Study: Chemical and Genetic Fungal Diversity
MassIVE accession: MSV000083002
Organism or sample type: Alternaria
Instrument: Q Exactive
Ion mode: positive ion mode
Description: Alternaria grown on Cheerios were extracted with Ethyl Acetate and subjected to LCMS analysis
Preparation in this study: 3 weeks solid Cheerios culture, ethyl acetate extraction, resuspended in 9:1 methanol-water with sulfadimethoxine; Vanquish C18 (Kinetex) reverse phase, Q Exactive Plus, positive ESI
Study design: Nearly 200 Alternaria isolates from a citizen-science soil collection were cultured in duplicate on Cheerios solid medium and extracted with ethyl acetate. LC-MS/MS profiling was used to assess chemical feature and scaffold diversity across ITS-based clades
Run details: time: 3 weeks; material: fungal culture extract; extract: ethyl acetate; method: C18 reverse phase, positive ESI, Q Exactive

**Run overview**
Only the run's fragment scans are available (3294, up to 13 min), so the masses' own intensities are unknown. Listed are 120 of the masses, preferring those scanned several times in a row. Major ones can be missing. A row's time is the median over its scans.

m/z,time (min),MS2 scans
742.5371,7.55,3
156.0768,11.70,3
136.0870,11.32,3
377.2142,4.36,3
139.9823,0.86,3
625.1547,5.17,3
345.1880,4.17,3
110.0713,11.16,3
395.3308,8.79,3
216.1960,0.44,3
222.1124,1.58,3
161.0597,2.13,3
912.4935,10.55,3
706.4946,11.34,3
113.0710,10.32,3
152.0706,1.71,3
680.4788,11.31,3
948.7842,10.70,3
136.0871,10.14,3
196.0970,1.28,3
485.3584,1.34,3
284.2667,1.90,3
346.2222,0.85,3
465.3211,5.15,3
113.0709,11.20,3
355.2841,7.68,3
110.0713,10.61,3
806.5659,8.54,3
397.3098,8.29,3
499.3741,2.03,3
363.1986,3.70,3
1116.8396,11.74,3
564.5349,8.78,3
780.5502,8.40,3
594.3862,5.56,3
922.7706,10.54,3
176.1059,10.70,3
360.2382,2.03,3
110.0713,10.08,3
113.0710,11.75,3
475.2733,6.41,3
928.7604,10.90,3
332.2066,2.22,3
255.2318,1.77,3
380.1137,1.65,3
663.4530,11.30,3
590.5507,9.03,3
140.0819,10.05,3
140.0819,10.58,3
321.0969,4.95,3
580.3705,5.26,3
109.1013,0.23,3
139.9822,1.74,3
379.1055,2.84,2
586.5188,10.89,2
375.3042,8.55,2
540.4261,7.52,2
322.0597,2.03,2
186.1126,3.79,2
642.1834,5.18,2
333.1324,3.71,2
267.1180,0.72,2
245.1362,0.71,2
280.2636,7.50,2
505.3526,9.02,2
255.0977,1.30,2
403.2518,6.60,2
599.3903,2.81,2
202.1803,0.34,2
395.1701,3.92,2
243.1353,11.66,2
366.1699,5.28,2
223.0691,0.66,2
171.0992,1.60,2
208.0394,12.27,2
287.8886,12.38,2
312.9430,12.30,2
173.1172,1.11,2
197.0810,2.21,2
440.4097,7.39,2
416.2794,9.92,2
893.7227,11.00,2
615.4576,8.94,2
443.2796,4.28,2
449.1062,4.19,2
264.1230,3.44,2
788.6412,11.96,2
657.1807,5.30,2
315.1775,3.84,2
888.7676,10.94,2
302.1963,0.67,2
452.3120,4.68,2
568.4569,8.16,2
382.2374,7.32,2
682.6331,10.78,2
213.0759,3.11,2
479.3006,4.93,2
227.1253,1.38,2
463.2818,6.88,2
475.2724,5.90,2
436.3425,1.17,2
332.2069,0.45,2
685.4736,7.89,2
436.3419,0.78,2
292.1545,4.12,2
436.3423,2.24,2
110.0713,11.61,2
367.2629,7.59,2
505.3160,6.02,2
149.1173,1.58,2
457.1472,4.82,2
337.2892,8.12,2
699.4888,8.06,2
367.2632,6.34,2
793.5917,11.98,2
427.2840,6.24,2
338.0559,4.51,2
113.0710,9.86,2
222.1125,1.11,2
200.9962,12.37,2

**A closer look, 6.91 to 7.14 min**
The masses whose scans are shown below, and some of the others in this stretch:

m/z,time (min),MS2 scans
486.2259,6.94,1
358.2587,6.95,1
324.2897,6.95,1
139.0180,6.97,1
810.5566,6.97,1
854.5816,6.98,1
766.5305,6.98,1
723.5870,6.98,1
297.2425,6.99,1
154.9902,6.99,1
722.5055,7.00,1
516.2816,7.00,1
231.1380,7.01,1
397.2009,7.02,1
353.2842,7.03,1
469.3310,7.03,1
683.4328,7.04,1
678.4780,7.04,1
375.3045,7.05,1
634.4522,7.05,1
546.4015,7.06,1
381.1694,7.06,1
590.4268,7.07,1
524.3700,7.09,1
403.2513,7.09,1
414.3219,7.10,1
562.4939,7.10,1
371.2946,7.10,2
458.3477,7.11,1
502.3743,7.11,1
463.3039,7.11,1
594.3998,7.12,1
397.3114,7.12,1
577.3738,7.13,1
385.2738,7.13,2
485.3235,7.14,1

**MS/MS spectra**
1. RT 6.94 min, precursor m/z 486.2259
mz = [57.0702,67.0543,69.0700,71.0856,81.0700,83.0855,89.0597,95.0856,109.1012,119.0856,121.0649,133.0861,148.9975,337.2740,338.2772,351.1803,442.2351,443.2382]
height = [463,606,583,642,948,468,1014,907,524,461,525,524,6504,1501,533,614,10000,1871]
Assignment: Tentative composition C28H33NNaO5+. Another ion of the same compound would help confirm this. Estimated probability 0.59.
Peak formulas, by exact mass: 57.0702 C4H9+ | 67.0543 C5H7+ | 69.0700 C5H9+ | 71.0856 C5H11+ | 81.0700 C6H9+ | 83.0855 C6H11+ | 95.0856 C7H11+ | 109.1012 C8H13+ | 119.0856 C9H11+ | 121.0649 C8H9O+ | 442.2351 C27H33NNaO3+

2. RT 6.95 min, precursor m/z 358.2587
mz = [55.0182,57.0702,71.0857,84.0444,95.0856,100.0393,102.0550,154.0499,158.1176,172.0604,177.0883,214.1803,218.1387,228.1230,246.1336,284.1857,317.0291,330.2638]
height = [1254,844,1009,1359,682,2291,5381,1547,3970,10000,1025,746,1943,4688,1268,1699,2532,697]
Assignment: Ion C19H36NO5+, likely [M+H]+ of C19H35NO5; structure open. Estimated probability 0.88. Class: Carboxylic acids and derivatives.
Peak formulas, by exact mass: 55.0182 C3H3O+ | 57.0702 C4H9+ | 71.0857 C5H11+ | 84.0444 C4H6NO+ | 95.0856 C7H11+ | 100.0393 C4H6NO2+ | 102.0550 C4H8NO2+ | 154.0499 C7H8NO3+ | 158.1176 C8H16NO2+ | 172.0604 C7H10NO4+ | 214.1803 C12H24NO2+ | 218.1387 C10H20NO4+ | 228.1230 C11H18NO4+ | 246.1336 C11H20NO5+ | 284.1857 C15H26NO4+ | 330.2638 C18H36NO4+

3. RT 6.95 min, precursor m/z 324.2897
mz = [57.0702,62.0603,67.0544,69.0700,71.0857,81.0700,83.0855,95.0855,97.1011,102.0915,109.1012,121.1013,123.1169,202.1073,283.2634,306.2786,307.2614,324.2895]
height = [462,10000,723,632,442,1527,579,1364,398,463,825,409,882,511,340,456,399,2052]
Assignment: [M+H]+ of NAE 18:2, C20H37NO2. Estimated probability 0.95.
Peak formulas, by exact mass: 57.0702 C4H9+ | 62.0603 C2H8NO+ | 67.0544 C5H7+ | 69.0700 C5H9+ | 71.0857 C5H11+ | 81.0700 C6H9+ | 83.0855 C6H11+ | 95.0855 C7H11+ | 102.0915 C5H12NO+ | 109.1012 C8H13+ | 121.1013 C9H13+ | 123.1169 C9H15+ | 306.2786 C20H36NO+ | 324.2895 precursor

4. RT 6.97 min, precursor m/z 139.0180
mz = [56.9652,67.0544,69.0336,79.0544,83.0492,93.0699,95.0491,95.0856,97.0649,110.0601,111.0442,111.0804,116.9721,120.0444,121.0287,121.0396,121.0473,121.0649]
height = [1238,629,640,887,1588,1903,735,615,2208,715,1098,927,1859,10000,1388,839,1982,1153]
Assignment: Reads as calcium adduct ion (CaC4H7N2O+). This scan alone may not settle the call. Estimated probability 0.77.

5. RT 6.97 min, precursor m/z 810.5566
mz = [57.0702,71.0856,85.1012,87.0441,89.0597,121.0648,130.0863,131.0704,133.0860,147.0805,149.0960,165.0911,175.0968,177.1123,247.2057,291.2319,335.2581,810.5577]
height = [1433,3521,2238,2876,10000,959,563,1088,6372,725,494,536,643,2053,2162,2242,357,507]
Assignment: [M+NH4]+ of C41H76O14; a weak lead is CCCCCCCCCc1ccc(OCCOCCOCCOCCOCCOCCOCCOCCOCCOCCOCCOCCOCCO)cc1 or something close to it. Estimated probability 0.52.
Peak formulas, by exact mass: 57.0702 C4H9+ | 71.0856 C5H11+ | 85.1012 C6H13+ | 87.0441 C4H7O2+ | 89.0597 C4H9O2+ | 121.0648 C8H9O+ | 131.0704 C6H11O3+ | 133.0860 C6H13O3+ | 147.0805 C10H11O+ | 149.0960 C10H13O+ | 165.0911 C10H13O2+ | 175.0968 C8H15O4+ | 177.1123 C8H17O4+ | 247.2057 C17H27O+ | 291.2319 C19H31O2+ | 810.5577 precursor
Possible structures for C41H76O14 [M+NH4]+ (probability): CCCCCCCCCc1ccc(OCCOCCOCCOCCOCCOCCOCCOCCOCCOCCOCCOCCOCCO)cc1 (0.23) | CCCCCCC(C)(C)c1ccc(OCCOCCOCCOCCOCCOCCOCCOCCOCCOCCOCCOCCOCCO)cc1 (0.05) | CCC(C)CCC(CC)c1ccc(OCCOCCOCCOCCOCCOCCOCCOCCOCCOCCOCCOCCOCCO)cc1 (0.05) | CCCCCC(C)(CC)c1ccc(OCCOCCOCCOCCOCCOCCOCCOCCOCCOCCOCCOCCOCCO)cc1 (0.03) | none of these (0.64)

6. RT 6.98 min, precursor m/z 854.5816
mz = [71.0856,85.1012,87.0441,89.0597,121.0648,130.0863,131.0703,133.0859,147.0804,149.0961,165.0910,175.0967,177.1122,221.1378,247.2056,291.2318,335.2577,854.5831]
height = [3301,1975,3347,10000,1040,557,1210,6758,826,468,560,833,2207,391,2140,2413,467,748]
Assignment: [M+NH4]+ of C43H80O15; a weak lead is CCCCCCCCCc1ccc(OCCOCCOCCOCCOCCOCCOCCOCCOCCOCCOCCOCCOCCOCCO)cc1 or something close to it. Estimated probability 0.52. Class: Phenol ethers.
Peak formulas, by exact mass: 71.0856 C5H11+ | 85.1012 C6H13+ | 87.0441 C4H7O2+ | 89.0597 C4H9O2+ | 121.0648 C8H9O+ | 131.0703 C6H11O3+ | 133.0859 C6H13O3+ | 147.0804 C10H11O+ | 149.0961 C10H13O+ | 165.0910 C10H13O2+ | 175.0967 C8H15O4+ | 177.1122 C8H17O4+ | 247.2056 C17H27O+ | 291.2318 C19H31O2+ | 335.2577 C21H35O3+ | 854.5831 precursor
Possible structures for C43H80O15 [M+NH4]+ (probability): CCCCCCCCCc1ccc(OCCOCCOCCOCCOCCOCCOCCOCCOCCOCCOCCOCCOCCOCCO)cc1 (0.33) | CCC(C)CCC(CC)c1ccc(OCCOCCOCCOCCOCCOCCOCCOCCOCCOCCOCCOCCOCCOCCO)cc1 (0.06) | CCCCCCC(C)(C)c1ccc(OCCOCCOCCOCCOCCOCCOCCOCCOCCOCCOCCOCCOCCOCCO)cc1 (0.04) | none of these (0.57)

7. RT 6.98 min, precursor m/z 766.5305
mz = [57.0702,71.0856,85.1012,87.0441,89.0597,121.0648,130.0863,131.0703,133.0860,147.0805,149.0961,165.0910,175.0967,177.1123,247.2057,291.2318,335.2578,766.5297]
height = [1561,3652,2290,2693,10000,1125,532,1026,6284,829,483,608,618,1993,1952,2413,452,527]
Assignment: [M+NH4]+ of C39H72O13; a weak lead is CCCCCCCCCc1ccc(OCCOCCOCCOCCOCCOCCOCCOCCOCCOCCOCCOCCO)cc1 or something close to it. Estimated probability 0.52.
Peak formulas, by exact mass: 57.0702 C4H9+ | 71.0856 C5H11+ | 85.1012 C6H13+ | 87.0441 C4H7O2+ | 89.0597 C4H9O2+ | 121.0648 C8H9O+ | 131.0703 C6H11O3+ | 133.0860 C6H13O3+ | 147.0805 C10H11O+ | 149.0961 C10H13O+ | 165.0910 C10H13O2+ | 175.0967 C8H15O4+ | 177.1123 C8H17O4+ | 247.2057 C17H27O+ | 291.2318 C19H31O2+ | 335.2578 C21H35O3+ | 766.5297 precursor
Possible structures for C39H72O13 [M+NH4]+ (probability): CCCCCCCCCc1ccc(OCCOCCOCCOCCOCCOCCOCCOCCOCCOCCOCCOCCO)cc1 (0.33) | CCCCCCC(C)(C)c1ccc(OCCOCCOCCOCCOCCOCCOCCOCCOCCOCCOCCOCCO)cc1 (0.04) | none of these (0.63)

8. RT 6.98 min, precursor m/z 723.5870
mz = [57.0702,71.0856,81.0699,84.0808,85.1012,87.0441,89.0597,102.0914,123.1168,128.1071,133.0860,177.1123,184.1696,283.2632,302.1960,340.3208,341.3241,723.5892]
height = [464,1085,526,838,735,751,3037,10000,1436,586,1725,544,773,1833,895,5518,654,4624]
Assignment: Tentative composition C42H79N2O7+. This scan alone may not settle the call. Estimated probability 0.75.
Peak formulas, by exact mass: 57.0702 C4H9+ | 71.0856 C5H11+ | 81.0699 C6H9+ | 84.0808 C5H10N+ | 85.1012 C6H13+ | 87.0441 C4H7O2+ | 102.0914 C5H12NO+ | 123.1168 C9H15+ | 128.1071 C7H14NO+ | 184.1696 C11H22NO+ | 283.2632 C18H35O2+ | 302.1960 C15H28NO5+ | 340.3208 C21H42NO2+ | 723.5892 precursor

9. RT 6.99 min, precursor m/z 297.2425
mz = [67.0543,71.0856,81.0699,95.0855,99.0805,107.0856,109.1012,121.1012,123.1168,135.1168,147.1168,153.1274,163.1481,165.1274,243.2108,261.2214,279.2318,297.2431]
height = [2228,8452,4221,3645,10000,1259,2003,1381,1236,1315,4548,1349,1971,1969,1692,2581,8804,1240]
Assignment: Composition C18H33O3+; not identified further. Estimated probability 1.00.
Peak formulas, by exact mass: 67.0543 C5H7+ | 71.0856 C5H11+ | 81.0699 C6H9+ | 95.0855 C7H11+ | 99.0805 C6H11O+ | 107.0856 C8H11+ | 109.1012 C8H13+ | 121.1012 C9H13+ | 123.1168 C9H15+ | 135.1168 C10H15+ | 147.1168 C11H15+ | 153.1274 C10H17O+ | 163.1481 C12H19+ | 165.1274 C11H17O+ | 243.2108 C18H27+ | 261.2214 C18H29O+ | 279.2318 C18H31O2+ | 297.2431 precursor

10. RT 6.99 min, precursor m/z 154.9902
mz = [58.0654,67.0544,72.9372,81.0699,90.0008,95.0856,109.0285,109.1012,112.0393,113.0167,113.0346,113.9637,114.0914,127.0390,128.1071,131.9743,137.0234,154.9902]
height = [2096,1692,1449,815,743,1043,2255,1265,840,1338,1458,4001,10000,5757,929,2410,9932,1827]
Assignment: Reads as iron adduct ion (FeC4H7N2O+). This scan alone may not settle the call. Estimated probability 0.91.

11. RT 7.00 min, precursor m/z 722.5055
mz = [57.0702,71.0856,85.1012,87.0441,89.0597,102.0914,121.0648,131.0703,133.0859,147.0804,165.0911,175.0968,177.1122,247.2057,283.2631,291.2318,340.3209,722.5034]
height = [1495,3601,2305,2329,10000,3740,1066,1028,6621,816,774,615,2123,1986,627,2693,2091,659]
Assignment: Composition C37H72NO12+; not identified further. Estimated probability 0.98. Class: Phenol ethers.
Peak formulas, by exact mass: 57.0702 C4H9+ | 71.0856 C5H11+ | 85.1012 C6H13+ | 87.0441 C4H7O2+ | 89.0597 C4H9O2+ | 121.0648 C8H9O+ | 131.0703 C6H11O3+ | 133.0859 C6H13O3+ | 147.0804 C10H11O+ | 165.0911 C10H13O2+ | 175.0968 C8H15O4+ | 177.1122 C8H17O4+ | 247.2057 C17H27O+ | 283.2631 C18H35O2+ | 291.2318 C19H31O2+ | 340.3209 C21H42NO2+ | 722.5034 precursor

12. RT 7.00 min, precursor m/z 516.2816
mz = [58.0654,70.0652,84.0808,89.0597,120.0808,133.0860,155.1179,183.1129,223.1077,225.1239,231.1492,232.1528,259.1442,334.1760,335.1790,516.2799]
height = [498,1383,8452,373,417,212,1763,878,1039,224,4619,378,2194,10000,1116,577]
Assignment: Ion C26H38N5O6+, likely [M+H]+ of C26H37N5O6; structure open. Estimated probability 0.89.
Peak formulas, by exact mass: 58.0654 C3H8N+ | 70.0652 C4H8N+ | 84.0808 C5H10N+ | 120.0808 C8H10N+ | 155.1179 C8H15N2O+ | 183.1129 C9H15N2O2+ | 223.1077 C11H15N2O3+ | 231.1492 C14H19N2O+ | 259.1442 C15H19N2O2+ | 334.1760 C17H24N3O4+ | 516.2799 precursor

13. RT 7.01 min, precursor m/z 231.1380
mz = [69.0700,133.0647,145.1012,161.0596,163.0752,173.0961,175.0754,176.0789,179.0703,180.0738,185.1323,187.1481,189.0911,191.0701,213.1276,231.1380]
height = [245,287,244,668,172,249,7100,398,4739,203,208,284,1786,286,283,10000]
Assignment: Composition C15H19O2+; not identified further. Estimated probability 1.00.
Peak formulas, by exact mass: 133.0647 C9H9O+ | 161.0596 C10H9O2+ | 175.0754 C11H11O2+ | 187.1481 C14H19+ | 189.0911 C12H13O2+ | 231.1380 precursor

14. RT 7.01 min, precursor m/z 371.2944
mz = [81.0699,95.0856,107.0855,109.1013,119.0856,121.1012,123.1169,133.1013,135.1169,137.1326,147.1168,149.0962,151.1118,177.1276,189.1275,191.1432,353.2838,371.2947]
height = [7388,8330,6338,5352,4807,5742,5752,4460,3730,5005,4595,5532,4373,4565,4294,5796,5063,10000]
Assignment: Composition C25H39O2+; not identified further. Estimated probability 0.99. Class: Prenol lipids.
Peak formulas, by exact mass: 81.0699 C6H9+ | 95.0856 C7H11+ | 107.0855 C8H11+ | 109.1013 C8H13+ | 119.0856 C9H11+ | 121.1012 C9H13+ | 123.1169 C9H15+ | 133.1013 C10H13+ | 135.1169 C10H15+ | 137.1326 C10H17+ | 147.1168 C11H15+ | 149.0962 C10H13O+ | 151.1118 C10H15O+ | 177.1276 C12H17O+ | 189.1275 C13H17O+ | 191.1432 C13H19O+ | 353.2838 C25H37O+ | 371.2947 precursor

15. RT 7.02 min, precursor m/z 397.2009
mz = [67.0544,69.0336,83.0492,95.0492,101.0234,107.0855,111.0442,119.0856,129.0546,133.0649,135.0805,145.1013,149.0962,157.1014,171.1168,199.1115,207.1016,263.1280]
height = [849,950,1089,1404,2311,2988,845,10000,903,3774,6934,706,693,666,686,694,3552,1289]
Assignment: Tentative composition C24H29O5+. Estimated probability 0.74.
Peak formulas, by exact mass: 67.0544 C5H7+ | 69.0336 C4H5O+ | 83.0492 C5H7O+ | 95.0492 C6H7O+ | 101.0234 C4H5O3+ | 107.0855 C8H11+ | 111.0442 C6H7O2+ | 119.0856 C9H11+ | 129.0546 C6H9O3+ | 133.0649 C9H9O+ | 135.0805 C9H11O+ | 145.1013 C11H13+ | 149.0962 C10H13O+ | 157.1014 C12H13+ | 171.1168 C13H15+ | 199.1115 C14H15O+ | 207.1016 C12H15O3+ | 263.1280 C15H19O4+

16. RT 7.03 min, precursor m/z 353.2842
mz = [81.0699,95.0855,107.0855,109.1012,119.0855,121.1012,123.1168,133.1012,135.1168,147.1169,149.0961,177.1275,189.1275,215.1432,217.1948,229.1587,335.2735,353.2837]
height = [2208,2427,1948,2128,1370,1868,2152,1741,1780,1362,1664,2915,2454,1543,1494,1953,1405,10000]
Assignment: Tentative composition C25H37O+. Estimated probability 0.82.
Peak formulas, by exact mass: 81.0699 C6H9+ | 95.0855 C7H11+ | 107.0855 C8H11+ | 109.1012 C8H13+ | 119.0855 C9H11+ | 121.1012 C9H13+ | 123.1168 C9H15+ | 133.1012 C10H13+ | 135.1168 C10H15+ | 147.1169 C11H15+ | 149.0961 C10H13O+ | 177.1275 C12H17O+ | 189.1275 C13H17O+ | 215.1432 C15H19O+ | 217.1948 C16H25+ | 229.1587 C16H21O+ | 335.2735 C25H35+ | 353.2837 precursor

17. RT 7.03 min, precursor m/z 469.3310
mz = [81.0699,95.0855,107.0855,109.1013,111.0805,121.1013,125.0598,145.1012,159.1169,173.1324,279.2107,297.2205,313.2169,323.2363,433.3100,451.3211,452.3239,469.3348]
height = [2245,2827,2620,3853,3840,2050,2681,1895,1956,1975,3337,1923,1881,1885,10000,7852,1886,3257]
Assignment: Composition C30H45O4+; not identified further. Estimated probability 1.00.
Peak formulas, by exact mass: 81.0699 C6H9+ | 95.0855 C7H11+ | 107.0855 C8H11+ | 109.1013 C8H13+ | 111.0805 C7H11O+ | 121.1013 C9H13+ | 125.0598 C7H9O2+ | 145.1012 C11H13+ | 159.1169 C12H15+ | 173.1324 C13H17+ | 279.2107 C21H27+ | 297.2205 C21H29O+ | 313.2169 C21H29O2+ | 323.2363 C23H31O+ | 433.3100 C30H41O2+ | 451.3211 C30H43O3+ | 469.3348 precursor

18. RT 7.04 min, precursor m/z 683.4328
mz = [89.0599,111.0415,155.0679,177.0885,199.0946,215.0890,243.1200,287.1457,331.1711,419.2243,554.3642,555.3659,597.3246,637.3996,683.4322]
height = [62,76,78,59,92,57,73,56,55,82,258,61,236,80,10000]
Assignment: Composition C35H64NaO11+; not identified further. Another ion of the same compound would help confirm this. Estimated probability 0.95.
Peak formulas, by exact mass: 89.0599 C4H9O2+ | 111.0415 C4H8NaO2+ | 155.0679 C6H12NaO3+ | 177.0885 C9H14NaO2+ | 199.0946 C8H16NaO4+ | 215.0890 C8H16NaO5+ | 243.1200 C10H20NaO5+ | 287.1457 C12H24NaO6+ | 419.2243 C18H36NaO9+ | 597.3246 C29H50NaO11+ | 683.4322 precursor

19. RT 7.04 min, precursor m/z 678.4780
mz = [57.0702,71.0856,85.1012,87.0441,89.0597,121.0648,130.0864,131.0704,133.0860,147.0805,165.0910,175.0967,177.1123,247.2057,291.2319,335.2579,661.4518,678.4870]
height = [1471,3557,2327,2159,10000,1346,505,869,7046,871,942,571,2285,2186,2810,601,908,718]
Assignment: Composition C35H68NO11+; not identified further. Estimated probability 0.99.
Peak formulas, by exact mass: 57.0702 C4H9+ | 71.0856 C5H11+ | 85.1012 C6H13+ | 87.0441 C4H7O2+ | 89.0597 C4H9O2+ | 121.0648 C8H9O+ | 131.0704 C6H11O3+ | 133.0860 C6H13O3+ | 147.0805 C10H11O+ | 165.0910 C10H13O2+ | 175.0967 C8H15O4+ | 177.1123 C8H17O4+ | 247.2057 C17H27O+ | 291.2319 C19H31O2+ | 335.2579 C21H35O3+ | 661.4518 C35H65O11+ | 678.4870 precursor

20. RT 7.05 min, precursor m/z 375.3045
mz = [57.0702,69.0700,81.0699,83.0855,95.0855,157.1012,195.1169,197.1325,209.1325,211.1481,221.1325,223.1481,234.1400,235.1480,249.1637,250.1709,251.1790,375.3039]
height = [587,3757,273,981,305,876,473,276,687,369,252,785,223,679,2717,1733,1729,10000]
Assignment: Composition C28H39+; not identified further. Estimated probability 1.00.
Peak formulas, by exact mass: 57.0702 C4H9+ | 69.0700 C5H9+ | 81.0699 C6H9+ | 83.0855 C6H11+ | 95.0855 C7H11+ | 157.1012 C12H13+ | 195.1169 C15H15+ | 197.1325 C15H17+ | 209.1325 C16H17+ | 211.1481 C16H19+ | 221.1325 C17H17+ | 223.1481 C17H19+ | 235.1480 C18H19+ | 249.1637 C19H21+ | 250.1709 C19H22+• | 251.1790 C19H23+ | 375.3039 precursor

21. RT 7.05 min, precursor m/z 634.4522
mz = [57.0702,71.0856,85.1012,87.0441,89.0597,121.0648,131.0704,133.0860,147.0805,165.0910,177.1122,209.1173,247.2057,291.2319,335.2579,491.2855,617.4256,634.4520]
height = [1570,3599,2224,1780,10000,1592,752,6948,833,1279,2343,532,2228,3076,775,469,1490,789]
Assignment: Level 2: Nonoxynol-9 | C33H60O10 | [M+NH4]+ | CCCCCCCCCc1ccc(OCCOCCOCCOCCOCCOCCOCCOCCOCCO)cc1. Belongs to Benzenoids / Phenol ethers.
Peak formulas, by exact mass: 57.0702 C4H9+ from *CCCC | 71.0856 C5H11+ from *CCCCC | 85.1012 C6H13+ from *CCCCCC | 87.0441 C4H7O2+ | 89.0597 C4H9O2+ from *CCOCCO | 121.0648 C8H9O+ | 131.0704 C6H11O3+ | 133.0860 C6H13O3+ from *CCOCCOCCO | 147.0805 C10H11O+ | 165.0910 C10H13O2+ | 177.1122 C8H17O4+ from *CCOCCOCCOCCO | 209.1173 C12H17O3+ | 247.2057 C17H27O+ from *CCOc1ccc(CCCCCCCCC)cc1 | 291.2319 C19H31O2+ from *CCOCCOc1ccc(CCCCCCCCC)cc1 | 335.2579 C21H35O3+ from *CCOCCOCCOc1ccc(CCCCCCCCC)cc1 | 491.2855 C24H43O10+ from *c1ccc(OCCOCCOCCOCCOCCOCCOCCOCCOCCO)cc1 | 617.4256 C33H61O10+ | 634.4520 precursor

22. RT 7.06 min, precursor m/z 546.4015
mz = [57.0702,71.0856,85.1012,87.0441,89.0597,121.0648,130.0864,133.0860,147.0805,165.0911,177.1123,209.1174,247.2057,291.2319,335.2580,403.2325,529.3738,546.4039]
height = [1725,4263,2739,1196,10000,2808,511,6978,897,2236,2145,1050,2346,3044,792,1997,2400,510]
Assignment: Composition C29H56NO8+; not identified further. Estimated probability 1.00. Class: Benzene and substituted derivatives.
Peak formulas, by exact mass: 57.0702 C4H9+ | 71.0856 C5H11+ | 85.1012 C6H13+ | 87.0441 C4H7O2+ | 121.0648 C8H9O+ | 147.0805 C10H11O+ | 165.0911 C10H13O2+ | 209.1174 C12H17O3+ | 247.2057 C17H27O+ | 291.2319 C19H31O2+ | 403.2325 C20H35O8+ | 529.3738 C29H53O8+ | 546.4039 precursor

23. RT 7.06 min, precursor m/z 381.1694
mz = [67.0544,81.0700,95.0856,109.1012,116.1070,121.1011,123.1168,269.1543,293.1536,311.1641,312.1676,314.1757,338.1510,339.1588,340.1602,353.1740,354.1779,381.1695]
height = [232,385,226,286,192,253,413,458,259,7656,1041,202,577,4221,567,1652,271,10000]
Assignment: Ion C23H25O5+, likely [M+H]+ of C23H24O5; structure open. Estimated probability 0.90.
Peak formulas, by exact mass: 81.0700 C6H9+ | 123.1168 C9H15+ | 269.1543 C18H21O2+ | 311.1641 C20H23O3+ | 339.1588 C21H23O4+ | 353.1740 C22H25O4+ | 381.1695 precursor
Possible structures for C23H24O5 [M+H]+ (probability): rotiorin, CCC(C)C=C(C)C=CC1=CC2=CC3=C(C(C)=O)C(=O)OC3(C)C(=O)C2=CO1 (0.35) | CCC(C)C=C(C)C=CC1=CC2=CC(=O)C3(C)OC(=O)C(C(C)=O)=C3C2=CO1 (0.20) | none of these (0.45)

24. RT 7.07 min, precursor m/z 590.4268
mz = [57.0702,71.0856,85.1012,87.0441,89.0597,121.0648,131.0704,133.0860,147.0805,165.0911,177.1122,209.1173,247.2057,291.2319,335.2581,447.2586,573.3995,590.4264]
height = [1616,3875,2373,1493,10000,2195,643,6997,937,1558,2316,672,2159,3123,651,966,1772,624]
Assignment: [M+NH4]+ of C31H56O9; a weak lead is CCCCCCCCCc1ccc(OCCOCCOCCOCCOCCOCCOCCOCCO)cc1 or something close to it. Estimated probability 0.52. Class: Phenol ethers.
Peak formulas, by exact mass: 57.0702 C4H9+ | 71.0856 C5H11+ | 85.1012 C6H13+ | 87.0441 C4H7O2+ | 121.0648 C8H9O+ | 131.0704 C6H11O3+ | 147.0805 C10H11O+ | 165.0911 C10H13O2+ | 209.1173 C12H17O3+ | 247.2057 C17H27O+ | 291.2319 C19H31O2+ | 447.2586 C22H39O9+ | 573.3995 C31H57O9+ | 590.4264 precursor
Possible structures for C31H56O9 [M+NH4]+ (probability): CCCCCCCCCc1ccc(OCCOCCOCCOCCOCCOCCOCCOCCO)cc1 (0.30) | CCCCCCC(C)(C)c1ccc(OCCOCCOCCOCCOCCOCCOCCOCCO)cc1 (0.20) | none of these (0.50)

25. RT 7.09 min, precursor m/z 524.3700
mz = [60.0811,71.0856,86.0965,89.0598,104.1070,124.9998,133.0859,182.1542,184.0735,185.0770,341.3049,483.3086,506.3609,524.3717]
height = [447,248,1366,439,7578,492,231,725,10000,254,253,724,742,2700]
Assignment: Fragments are those of a lysophosphatidylcholine. Mass fits LPC 18:0, C26H54NO7P, as [M+H]+. Branching and the place of the chain on the backbone are not determined.
Peak formulas, by exact mass: 60.0811 C3H10N+ | 86.0965 C5H12N+ | 104.1070 C5H14NO+ | 124.9998 C2H6O4P+ | 182.1542 C11H20NO+ | 184.0735 C5H15NO4P+ | 506.3609 C26H53NO6P+ | 524.3717 precursor

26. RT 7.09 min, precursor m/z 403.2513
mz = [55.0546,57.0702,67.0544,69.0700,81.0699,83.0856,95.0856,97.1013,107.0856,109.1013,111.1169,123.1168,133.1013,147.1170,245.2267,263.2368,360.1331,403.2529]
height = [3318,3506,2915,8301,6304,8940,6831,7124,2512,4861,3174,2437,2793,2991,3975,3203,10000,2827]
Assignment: Fragments with one fitting formula: 147.1170 C11H15+, 133.1013 C10H13+, 123.1168 C9H15+, 111.1169 C8H15+, 109.1013 C8H13+, 107.0856 C8H11+, 97.1013 C7H13+, 95.0856 C7H11+, 83.0856 C6H11+, 81.0699 C6H9+, 69.0700 C5H9+, 67.0544 C5H7+, 57.0702 C4H9+, 55.0546 C4H7+. No formula scored well. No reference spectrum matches.

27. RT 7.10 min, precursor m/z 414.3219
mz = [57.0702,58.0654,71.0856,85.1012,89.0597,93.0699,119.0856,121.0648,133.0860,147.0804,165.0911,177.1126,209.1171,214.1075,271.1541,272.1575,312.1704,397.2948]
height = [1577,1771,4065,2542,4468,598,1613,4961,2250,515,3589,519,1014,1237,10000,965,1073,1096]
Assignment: Ion C23H44NO5+, likely [M+NH4]+ of C23H40O5; structure open. Estimated probability 0.97.
Peak formulas, by exact mass: 57.0702 C4H9+ | 71.0856 C5H11+ | 85.1012 C6H13+ | 93.0699 C7H9+ | 119.0856 C9H11+ | 121.0648 C8H9O+ | 147.0804 C10H11O+ | 165.0911 C10H13O2+ | 209.1171 C12H17O3+ | 214.1075 C10H16NO4+ | 271.1541 C14H23O5+ | 397.2948 C23H41O5+
Possible structures for C23H40O5 [M+NH4]+ (probability): CCCCCCC(C)(C)c1ccc(OCCOCCOCCOCCO)cc1 (0.11) | none of these (0.89)

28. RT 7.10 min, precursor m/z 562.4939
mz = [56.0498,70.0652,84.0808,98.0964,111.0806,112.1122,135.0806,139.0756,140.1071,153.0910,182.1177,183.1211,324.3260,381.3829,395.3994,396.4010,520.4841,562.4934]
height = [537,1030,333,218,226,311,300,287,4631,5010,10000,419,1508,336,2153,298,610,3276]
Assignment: Tentative formulas, best first: C34H64N3O3+, score 0.54. If right, neutral C34H63N3O3, [M+H]+. Assuming C34H64N3O3+: fragment formulas: 520.4841 C32H62N3O2+, 395.3994 C25H51N2O+, 324.3260 C21H42NO+, 182.1177 C10H16NO2+, 153.0910 C9H13O2+, 140.1071 C8H14NO+, 70.0652 C4H8N+, 56.0498 C3H6N+. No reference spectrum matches.

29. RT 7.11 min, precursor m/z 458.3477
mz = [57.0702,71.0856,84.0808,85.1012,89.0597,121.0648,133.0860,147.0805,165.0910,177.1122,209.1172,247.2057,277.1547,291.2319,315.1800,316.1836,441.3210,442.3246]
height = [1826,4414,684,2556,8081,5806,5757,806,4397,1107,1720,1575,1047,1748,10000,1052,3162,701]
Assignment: Composition C25H48NO6+; not identified further. Estimated probability 1.00. Class: Benzene and substituted derivatives.
Peak formulas, by exact mass: 57.0702 C4H9+ | 71.0856 C5H11+ | 85.1012 C6H13+ | 121.0648 C8H9O+ | 147.0805 C10H11O+ | 165.0910 C10H13O2+ | 209.1172 C12H17O3+ | 247.2057 C17H27O+ | 315.1800 C16H27O6+ | 441.3210 C25H45O6+

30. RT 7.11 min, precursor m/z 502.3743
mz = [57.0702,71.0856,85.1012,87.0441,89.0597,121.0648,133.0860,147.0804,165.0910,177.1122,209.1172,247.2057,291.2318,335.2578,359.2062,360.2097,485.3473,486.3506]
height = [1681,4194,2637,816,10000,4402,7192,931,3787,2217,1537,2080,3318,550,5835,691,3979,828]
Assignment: Ion C27H52NO7+, likely [M+NH4]+ of C27H48O7; structure open. Estimated probability 0.98. Class: Benzene and substituted derivatives.
Peak formulas, by exact mass: 57.0702 C4H9+ | 71.0856 C5H11+ | 85.1012 C6H13+ | 87.0441 C4H7O2+ | 121.0648 C8H9O+ | 147.0804 C10H11O+ | 165.0910 C10H13O2+ | 209.1172 C12H17O3+ | 247.2057 C17H27O+ | 359.2062 C18H31O7+ | 485.3473 C27H49O7+
Possible structures for C27H48O7 [M+NH4]+ (probability): CCCCCCC(C)(C)c1ccc(OCCOCCOCCOCCOCCOCCO)cc1 (0.21) | CCCCCCCCCc1ccc(OCCOCCOCCOCCOCCOCCO)cc1 (0.14) | none of these (0.65)

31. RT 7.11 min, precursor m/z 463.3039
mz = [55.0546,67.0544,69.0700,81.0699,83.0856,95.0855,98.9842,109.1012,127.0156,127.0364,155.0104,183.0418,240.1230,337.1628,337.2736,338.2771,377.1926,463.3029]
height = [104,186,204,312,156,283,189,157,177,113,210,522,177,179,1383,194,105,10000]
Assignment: Fragments with one fitting formula: 109.1012 C8H13+, 95.0855 C7H11+, 83.0856 C6H11+, 81.0699 C6H9+, 69.0700 C5H9+, 67.0544 C5H7+, 55.0546 C4H7+. No formula scored well. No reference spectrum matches.

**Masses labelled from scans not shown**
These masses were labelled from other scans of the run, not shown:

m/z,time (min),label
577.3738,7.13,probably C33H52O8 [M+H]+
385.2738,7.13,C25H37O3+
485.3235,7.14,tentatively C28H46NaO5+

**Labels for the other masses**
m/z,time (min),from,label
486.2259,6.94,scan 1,tentatively C28H33NNaO5+
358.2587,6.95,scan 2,probably C19H35NO5 [M+H]+
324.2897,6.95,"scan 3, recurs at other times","NAE 18:2, C20H37NO2 [M+H]+ (perhaps background, or a peak's tail)"
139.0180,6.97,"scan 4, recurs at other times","probably a calcium adduct ion (perhaps background, or a peak's tail)"
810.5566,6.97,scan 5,"tentatively CCCCCCCCCc1ccc(OCCOCCOCCOCCOCCOCCOCCOCCOCCOCCOCCOCCOCCO)cc1 or an isomer, C41H76O14 [M+NH4]+, usually a lab contaminant"
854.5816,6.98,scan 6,"tentatively CCCCCCCCCc1ccc(OCCOCCOCCOCCOCCOCCOCCOCCOCCOCCOCCOCCOCCOCCO)cc1 or an isomer, C43H80O15 [M+NH4]+, usually a lab contaminant"
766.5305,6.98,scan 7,"tentatively CCCCCCCCCc1ccc(OCCOCCOCCOCCOCCOCCOCCOCCOCCOCCOCCOCCO)cc1 or an isomer, C39H72O13 [M+NH4]+, usually a lab contaminant"
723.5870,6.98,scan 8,tentatively C42H79N2O7+
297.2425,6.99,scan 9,C18H33O3+
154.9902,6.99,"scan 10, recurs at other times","probably an iron adduct ion (perhaps background, or a peak's tail)"
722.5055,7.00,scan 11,"C37H72NO12+, in a PEG-type series, so probably a contaminant"
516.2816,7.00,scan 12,probably C26H37N5O6 [M+H]+
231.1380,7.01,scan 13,C15H19O2+
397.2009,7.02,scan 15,tentatively C24H29O5+
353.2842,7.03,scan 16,tentatively C25H37O+
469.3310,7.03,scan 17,C30H45O4+
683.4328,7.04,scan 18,probably C35H64NaO11+
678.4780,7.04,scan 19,"C35H68NO11+, in a PEG-type series, so probably a contaminant"
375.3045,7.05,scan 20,C28H39+
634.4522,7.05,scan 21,"putatively Nonoxynol-9, C33H60O10 [M+NH4]+, usually a lab contaminant"
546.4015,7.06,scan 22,"C29H56NO8+, in a PEG-type series, so probably a contaminant"
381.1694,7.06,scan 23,probably C23H24O5 [M+H]+
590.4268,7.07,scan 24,"tentatively CCCCCCCCCc1ccc(OCCOCCOCCOCCOCCOCCOCCOCCO)cc1 or an isomer, C31H56O9 [M+NH4]+, usually a lab contaminant"
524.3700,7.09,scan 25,"LPC 18:0, C26H54NO7P [M+H]+"
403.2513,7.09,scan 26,unlabelled
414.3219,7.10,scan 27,"probably C23H40O5 [M+NH4]+, in a PEG-type series, so probably a contaminant"
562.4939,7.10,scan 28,unlabelled
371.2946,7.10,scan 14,C25H39O2+
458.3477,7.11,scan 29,"C25H48NO6+, in a PEG-type series, so probably a contaminant"
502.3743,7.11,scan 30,"probably C27H48O7 [M+NH4]+, in a PEG-type series, so probably a contaminant"
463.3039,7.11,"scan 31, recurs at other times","unlabelled (perhaps background, or a peak's tail)"
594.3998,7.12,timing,probably [M+NH4]+ of the molecule that gives 577.3738 (C33H52O8)
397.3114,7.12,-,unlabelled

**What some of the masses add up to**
- At 7.13 min, 2 masses probably come from one molecule, C33H52O8: 577.3738 [M+H]+ and 594.3998 [M+NH4]+.